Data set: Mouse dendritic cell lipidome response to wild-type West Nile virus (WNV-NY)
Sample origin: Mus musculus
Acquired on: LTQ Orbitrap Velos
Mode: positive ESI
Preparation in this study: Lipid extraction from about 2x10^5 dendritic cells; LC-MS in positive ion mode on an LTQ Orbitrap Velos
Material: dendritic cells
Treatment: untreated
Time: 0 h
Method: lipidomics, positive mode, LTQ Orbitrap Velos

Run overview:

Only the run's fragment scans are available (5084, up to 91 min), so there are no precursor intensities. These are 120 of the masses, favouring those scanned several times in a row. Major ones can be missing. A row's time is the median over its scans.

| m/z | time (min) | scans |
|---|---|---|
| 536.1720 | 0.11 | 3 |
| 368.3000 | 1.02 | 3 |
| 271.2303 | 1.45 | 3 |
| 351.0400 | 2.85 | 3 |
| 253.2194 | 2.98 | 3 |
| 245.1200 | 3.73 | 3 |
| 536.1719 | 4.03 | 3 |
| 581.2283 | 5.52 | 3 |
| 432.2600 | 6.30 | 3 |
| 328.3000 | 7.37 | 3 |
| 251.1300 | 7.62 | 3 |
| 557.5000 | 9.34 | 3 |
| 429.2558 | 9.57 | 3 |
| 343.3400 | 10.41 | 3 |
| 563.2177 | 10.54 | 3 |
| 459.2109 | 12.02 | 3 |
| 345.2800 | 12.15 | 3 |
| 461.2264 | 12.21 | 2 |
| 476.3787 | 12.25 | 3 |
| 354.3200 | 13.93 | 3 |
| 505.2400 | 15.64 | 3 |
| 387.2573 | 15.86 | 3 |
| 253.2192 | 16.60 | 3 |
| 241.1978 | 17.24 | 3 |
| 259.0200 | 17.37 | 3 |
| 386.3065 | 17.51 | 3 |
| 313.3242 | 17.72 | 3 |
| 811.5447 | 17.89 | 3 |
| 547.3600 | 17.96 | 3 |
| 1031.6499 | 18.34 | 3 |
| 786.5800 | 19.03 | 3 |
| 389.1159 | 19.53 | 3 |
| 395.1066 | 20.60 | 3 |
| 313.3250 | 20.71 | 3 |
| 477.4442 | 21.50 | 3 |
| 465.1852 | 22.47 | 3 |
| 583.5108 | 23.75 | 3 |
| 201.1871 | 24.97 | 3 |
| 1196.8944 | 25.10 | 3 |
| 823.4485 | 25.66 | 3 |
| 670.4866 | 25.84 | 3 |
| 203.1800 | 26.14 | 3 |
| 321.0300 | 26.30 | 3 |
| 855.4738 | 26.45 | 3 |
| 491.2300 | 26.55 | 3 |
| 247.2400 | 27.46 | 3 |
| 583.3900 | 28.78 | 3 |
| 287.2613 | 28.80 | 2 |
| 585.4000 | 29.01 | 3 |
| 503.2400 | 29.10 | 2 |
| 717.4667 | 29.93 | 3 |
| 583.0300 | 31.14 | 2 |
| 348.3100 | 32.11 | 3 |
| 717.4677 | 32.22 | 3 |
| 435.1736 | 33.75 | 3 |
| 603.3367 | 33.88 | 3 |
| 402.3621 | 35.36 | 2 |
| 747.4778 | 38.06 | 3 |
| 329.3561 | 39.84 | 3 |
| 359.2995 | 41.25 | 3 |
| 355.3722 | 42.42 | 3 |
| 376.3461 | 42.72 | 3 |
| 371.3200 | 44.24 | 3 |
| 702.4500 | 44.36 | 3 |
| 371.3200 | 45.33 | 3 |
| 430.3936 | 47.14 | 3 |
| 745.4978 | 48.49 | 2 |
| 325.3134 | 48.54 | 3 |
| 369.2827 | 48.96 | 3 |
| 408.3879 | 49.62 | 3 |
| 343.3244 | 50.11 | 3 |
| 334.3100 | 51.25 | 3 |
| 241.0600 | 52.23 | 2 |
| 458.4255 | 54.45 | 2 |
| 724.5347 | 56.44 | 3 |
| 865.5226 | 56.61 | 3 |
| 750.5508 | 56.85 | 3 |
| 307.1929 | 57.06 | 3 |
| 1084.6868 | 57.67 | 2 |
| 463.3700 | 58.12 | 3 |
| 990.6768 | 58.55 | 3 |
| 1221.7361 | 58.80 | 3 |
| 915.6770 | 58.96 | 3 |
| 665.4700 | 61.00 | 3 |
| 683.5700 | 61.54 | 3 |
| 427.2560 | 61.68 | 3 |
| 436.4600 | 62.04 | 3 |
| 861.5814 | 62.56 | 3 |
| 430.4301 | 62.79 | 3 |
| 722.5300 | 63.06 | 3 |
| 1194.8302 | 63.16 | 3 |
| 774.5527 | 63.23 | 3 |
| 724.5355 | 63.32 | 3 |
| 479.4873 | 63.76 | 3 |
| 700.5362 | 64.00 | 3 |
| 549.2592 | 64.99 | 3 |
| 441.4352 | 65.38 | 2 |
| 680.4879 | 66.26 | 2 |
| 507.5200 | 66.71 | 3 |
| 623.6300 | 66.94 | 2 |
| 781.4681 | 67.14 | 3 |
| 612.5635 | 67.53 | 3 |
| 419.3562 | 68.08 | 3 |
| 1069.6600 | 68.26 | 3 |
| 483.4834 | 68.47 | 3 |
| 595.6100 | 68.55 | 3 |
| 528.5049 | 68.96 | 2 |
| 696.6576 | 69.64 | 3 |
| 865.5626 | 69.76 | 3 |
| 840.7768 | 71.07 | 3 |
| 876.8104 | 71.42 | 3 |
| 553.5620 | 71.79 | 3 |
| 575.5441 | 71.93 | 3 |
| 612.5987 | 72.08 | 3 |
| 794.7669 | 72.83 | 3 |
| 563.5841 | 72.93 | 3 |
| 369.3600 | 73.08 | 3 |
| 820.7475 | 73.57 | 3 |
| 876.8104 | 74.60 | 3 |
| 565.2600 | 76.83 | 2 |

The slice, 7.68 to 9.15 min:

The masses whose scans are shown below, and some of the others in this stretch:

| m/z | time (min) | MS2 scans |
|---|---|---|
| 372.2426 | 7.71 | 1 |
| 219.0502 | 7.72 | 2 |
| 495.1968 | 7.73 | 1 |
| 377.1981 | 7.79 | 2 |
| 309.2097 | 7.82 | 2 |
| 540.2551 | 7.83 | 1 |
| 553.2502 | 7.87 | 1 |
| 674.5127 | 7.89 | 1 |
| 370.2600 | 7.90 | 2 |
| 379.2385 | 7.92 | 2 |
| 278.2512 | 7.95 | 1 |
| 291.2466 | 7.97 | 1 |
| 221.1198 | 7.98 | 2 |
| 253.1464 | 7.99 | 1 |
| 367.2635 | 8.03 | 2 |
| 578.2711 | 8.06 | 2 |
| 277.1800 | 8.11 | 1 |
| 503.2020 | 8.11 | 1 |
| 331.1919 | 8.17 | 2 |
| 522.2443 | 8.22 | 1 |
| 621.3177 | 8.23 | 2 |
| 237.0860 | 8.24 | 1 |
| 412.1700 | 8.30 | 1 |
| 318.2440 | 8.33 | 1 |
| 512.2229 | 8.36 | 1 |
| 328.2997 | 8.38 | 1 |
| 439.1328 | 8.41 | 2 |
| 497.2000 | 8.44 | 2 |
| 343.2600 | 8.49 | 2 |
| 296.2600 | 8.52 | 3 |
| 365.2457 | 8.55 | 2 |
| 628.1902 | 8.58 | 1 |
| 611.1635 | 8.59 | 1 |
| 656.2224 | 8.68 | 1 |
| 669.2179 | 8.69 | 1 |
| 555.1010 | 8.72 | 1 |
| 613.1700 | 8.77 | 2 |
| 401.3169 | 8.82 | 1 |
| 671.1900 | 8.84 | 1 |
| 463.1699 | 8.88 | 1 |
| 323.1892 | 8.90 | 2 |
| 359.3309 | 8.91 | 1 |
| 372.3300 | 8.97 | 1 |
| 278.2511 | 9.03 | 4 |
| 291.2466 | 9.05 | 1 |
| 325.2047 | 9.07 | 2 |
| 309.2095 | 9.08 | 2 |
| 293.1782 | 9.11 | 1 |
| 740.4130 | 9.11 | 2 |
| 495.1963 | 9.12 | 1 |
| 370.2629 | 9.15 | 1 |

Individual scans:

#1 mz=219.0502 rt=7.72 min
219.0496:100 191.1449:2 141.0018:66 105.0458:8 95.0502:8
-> Likely formula C12H10O2S ([M+H]+, ion C12H11O2S+). (p = 0.97).
Candidates for C12H10O2S [M+H]+, with the chance of each: Diphenylsulfone, O=S(=O)(c1ccccc1)c1ccccc1 (0.44); something else (0.56)

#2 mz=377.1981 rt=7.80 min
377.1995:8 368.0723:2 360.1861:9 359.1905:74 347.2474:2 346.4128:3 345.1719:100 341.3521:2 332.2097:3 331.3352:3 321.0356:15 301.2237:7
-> Neutral losses: H2O to 359.1905, CH4O to 345.1719. Candidate ion formulas, none certain: C21H29O6+ 0.84; C22H25N4O2+ 0.09. Top candidate: [M+H]+ of C21H28O6.

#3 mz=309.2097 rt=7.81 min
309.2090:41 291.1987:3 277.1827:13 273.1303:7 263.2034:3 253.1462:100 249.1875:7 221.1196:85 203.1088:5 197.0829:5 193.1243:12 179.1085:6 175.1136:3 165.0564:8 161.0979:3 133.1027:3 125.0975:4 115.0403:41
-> Likely formula C18H28O4 ([M+H]+, ion C18H29O4+). (p = 0.95)

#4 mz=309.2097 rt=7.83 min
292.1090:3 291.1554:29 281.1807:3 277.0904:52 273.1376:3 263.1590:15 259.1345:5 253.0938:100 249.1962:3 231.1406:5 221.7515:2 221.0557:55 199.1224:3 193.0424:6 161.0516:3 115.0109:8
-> The ion is C18H29O4+. This scan alone may not settle the call. Some main peaks are unassigned, so the spectrum may be mixed.

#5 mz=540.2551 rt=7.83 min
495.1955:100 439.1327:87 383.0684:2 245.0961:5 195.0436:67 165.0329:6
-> Neutral losses: C2H7N to 495.1955. Candidate ion formulas, none certain: C30H39NO6P+ 0.08.

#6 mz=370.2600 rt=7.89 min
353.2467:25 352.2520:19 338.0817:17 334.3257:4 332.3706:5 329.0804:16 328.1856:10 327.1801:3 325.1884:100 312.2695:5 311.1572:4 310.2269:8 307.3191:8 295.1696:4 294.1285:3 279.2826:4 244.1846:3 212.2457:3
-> Neutral losses: H2O to 352.2520. Candidate ion formulas, none certain: C20H36NO5+ 0.41.

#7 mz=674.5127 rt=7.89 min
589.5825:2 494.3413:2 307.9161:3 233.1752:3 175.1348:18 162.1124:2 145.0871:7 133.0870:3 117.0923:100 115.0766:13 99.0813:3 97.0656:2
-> Tentatively PPG (11), CC(O)COC(C)COC(C)COC(C)COC(C)COC(C)COC(C)COC(C)COC(C)COC(C)COC(C)CO (C33H68O12, [M+NH4]+). (p = 0.69). Likely class: Organooxygen compounds.
Candidates for C33H68O12 [M+NH4]+, with the chance of each: PPG (11), CC(O)COC(C)COC(C)COC(C)COC(C)COC(C)COC(C)COC(C)COC(C)COC(C)COC(C)CO (0.69); something else (0.31)

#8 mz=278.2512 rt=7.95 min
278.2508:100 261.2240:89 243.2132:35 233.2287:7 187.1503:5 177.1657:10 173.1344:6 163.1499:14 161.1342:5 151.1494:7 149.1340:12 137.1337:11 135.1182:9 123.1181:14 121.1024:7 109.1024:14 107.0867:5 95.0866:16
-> The ion is C18H32NO+. (p = 0.99)

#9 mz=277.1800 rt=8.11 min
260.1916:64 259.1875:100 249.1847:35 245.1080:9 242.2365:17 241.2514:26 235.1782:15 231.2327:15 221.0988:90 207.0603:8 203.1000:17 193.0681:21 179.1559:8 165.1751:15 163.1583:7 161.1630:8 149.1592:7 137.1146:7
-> Neutral losses: CO to 249.1847. Small ions: 163.1583 C6H19N4O+.

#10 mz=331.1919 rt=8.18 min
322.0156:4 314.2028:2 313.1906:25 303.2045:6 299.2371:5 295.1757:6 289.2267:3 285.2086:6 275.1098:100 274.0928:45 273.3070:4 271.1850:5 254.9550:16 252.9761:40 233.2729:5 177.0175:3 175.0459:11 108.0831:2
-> The ion is C18H28NaO4+. Another ion of the same compound would help confirm this. Some main peaks are unassigned, so the spectrum may be mixed.

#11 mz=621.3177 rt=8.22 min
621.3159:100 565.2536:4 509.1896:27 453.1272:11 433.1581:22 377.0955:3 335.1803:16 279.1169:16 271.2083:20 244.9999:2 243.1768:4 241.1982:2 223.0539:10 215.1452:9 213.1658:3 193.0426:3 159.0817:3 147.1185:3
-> Likely formula C33H50O7P2 ([M+H]+, ion C33H51O7P2+). (p = 0.96) Likely class: Benzene and substituted derivatives.

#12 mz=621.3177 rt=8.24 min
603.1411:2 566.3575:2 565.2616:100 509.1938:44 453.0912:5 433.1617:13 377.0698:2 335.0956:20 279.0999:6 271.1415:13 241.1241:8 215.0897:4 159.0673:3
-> The ion is C33H51O7P2+. This scan alone may not settle the call.

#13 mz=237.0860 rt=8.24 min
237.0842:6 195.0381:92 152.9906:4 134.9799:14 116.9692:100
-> Reads as calcium adduct ion (CaC8H21O3S+). (p = 0.93)

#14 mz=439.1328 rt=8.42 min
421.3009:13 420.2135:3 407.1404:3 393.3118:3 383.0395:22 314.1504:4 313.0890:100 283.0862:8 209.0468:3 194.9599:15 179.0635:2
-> Candidate ion formulas, none certain: C21H24N2NaO5S+ 0.32.

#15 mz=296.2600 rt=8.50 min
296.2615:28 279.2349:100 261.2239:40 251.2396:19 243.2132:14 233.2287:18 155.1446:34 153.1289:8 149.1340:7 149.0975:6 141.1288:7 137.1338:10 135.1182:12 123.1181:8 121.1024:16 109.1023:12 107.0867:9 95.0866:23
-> The ion is C18H34NO2+. (p = 0.99)

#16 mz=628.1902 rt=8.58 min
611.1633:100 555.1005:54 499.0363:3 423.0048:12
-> Neutral losses: NH3 to 611.1633. Candidate ion formulas, none certain: C27H34NO16+ 0.60; C34H30NO11+ 0.10. Top candidate: [M+NH4]+ of C27H30O16.

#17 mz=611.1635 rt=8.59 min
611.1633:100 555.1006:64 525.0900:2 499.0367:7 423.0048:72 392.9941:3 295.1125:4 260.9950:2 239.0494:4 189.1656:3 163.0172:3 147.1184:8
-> Neutral losses: C4H8 to 555.1006. Candidate ion formulas, none certain: C25H32NaO16+ 0.14; C20H36O19P+ 0.10.

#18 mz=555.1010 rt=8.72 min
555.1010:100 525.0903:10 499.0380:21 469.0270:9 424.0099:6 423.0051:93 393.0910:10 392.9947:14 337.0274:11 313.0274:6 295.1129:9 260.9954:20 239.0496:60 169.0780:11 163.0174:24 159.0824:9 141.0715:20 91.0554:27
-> Neutral losses: CH2O to 525.0903, C4H8 to 499.0380.

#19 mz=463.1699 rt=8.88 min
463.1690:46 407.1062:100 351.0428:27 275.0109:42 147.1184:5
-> Neutral losses: C4H8 to 407.1062. Candidate ion formulas, none certain: C17H27N4O11+ 0.13.

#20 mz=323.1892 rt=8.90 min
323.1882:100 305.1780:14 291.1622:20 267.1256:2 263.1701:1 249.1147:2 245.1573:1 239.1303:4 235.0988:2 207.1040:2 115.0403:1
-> Neutral losses: H2O to 305.1780, CH4O to 291.1622. Tentative composition C18H27O5+. The call may need more than this one scan. (p = 0.66)

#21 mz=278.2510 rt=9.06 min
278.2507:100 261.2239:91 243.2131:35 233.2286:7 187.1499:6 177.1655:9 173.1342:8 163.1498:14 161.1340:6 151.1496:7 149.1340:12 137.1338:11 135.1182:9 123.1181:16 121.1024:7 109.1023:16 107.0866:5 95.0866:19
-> The ion is C18H32NO+. (p = 0.98)

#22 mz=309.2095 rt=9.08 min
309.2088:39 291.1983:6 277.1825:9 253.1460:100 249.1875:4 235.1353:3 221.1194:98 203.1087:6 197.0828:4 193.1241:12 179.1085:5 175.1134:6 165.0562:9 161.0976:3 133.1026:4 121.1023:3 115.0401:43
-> Likely formula C18H28O4 ([M+H]+, ion C18H29O4+). (p = 0.95)

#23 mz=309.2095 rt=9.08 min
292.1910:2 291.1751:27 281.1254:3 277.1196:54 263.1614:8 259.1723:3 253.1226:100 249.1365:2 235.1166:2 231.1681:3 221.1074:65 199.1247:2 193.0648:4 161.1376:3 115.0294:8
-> The ion is C18H29O4+. This scan alone may not settle the call. Some main peaks are unassigned, so the spectrum may be mixed.

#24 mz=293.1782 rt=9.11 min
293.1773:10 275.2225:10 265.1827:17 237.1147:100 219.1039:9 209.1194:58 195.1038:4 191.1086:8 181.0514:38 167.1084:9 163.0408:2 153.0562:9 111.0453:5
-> Neutral losses: CO to 265.1827, C4H8 to 237.1147. Likely formula C17H24O4 ([M+H]+, ion C17H25O4+). (p = 0.83)

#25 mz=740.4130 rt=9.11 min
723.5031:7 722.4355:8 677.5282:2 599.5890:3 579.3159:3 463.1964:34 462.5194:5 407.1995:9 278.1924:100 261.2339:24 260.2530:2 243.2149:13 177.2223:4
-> Candidate ion formulas, none certain: C34H62NO16+ 0.12.

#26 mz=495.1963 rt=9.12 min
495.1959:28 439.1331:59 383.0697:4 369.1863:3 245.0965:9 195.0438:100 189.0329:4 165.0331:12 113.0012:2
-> Neutral losses: C4H8 to 439.1331. Candidate ion formulas, none certain: C21H37O9P2+ 0.09.

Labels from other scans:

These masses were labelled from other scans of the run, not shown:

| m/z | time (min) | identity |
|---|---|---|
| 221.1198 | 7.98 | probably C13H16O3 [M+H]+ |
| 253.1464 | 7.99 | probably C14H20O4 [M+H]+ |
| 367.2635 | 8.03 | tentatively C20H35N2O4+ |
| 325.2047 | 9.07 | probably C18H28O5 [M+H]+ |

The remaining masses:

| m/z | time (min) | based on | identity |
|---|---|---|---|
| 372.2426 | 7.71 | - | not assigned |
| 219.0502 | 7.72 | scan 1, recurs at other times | probably C12H10O2S [M+H]+ (perhaps background, or a peak's tail) |
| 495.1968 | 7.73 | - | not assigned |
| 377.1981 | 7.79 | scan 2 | not assigned |
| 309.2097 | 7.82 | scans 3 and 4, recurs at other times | probably C18H28O4 [M+H]+ (perhaps background, or a peak's tail) |
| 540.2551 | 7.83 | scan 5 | not assigned |
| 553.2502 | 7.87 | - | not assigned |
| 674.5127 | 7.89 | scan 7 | tentatively PPG (11), C33H68O12 [M+NH4]+, usually a lab contaminant |
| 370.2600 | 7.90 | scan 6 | not assigned |
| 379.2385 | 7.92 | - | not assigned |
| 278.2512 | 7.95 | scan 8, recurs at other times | C18H32NO+ (perhaps background, or a peak's tail) |
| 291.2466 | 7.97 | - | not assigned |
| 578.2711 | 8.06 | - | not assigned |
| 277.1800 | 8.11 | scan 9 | not assigned |
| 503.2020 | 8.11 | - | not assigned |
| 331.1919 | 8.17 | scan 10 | probably C18H28NaO4+ (the spectrum may be mixed) |
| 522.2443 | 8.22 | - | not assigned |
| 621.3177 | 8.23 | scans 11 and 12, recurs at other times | probably C33H50O7P2 [M+H]+ (perhaps background, or a peak's tail) |
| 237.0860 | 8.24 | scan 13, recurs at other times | probably a calcium adduct ion (perhaps background, or a peak's tail) |
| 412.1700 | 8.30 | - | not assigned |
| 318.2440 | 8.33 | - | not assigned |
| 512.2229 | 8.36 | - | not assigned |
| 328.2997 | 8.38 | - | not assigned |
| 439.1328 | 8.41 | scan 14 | not assigned |
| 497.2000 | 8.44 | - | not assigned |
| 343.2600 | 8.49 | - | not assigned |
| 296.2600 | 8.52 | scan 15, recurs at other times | C18H34NO2+ (perhaps background, or a peak's tail) |
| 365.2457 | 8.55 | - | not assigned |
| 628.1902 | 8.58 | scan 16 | not assigned |
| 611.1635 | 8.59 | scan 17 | not assigned |
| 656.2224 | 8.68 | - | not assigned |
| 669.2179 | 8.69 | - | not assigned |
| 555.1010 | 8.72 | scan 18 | not assigned |
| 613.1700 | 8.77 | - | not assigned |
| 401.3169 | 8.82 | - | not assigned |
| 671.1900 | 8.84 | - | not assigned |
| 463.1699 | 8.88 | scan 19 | not assigned |
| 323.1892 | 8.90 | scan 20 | tentatively C18H27O5+ |
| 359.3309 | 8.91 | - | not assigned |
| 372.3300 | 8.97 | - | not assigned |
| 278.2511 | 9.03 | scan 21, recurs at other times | C18H32NO+ (perhaps background, or a peak's tail) |
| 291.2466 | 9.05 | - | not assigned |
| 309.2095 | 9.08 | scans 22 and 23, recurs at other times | probably C18H28O4 [M+H]+ (perhaps background, or a peak's tail) |
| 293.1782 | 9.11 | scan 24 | probably C17H24O4 [M+H]+ |
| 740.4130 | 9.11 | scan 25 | not assigned |
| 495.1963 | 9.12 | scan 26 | not assigned |
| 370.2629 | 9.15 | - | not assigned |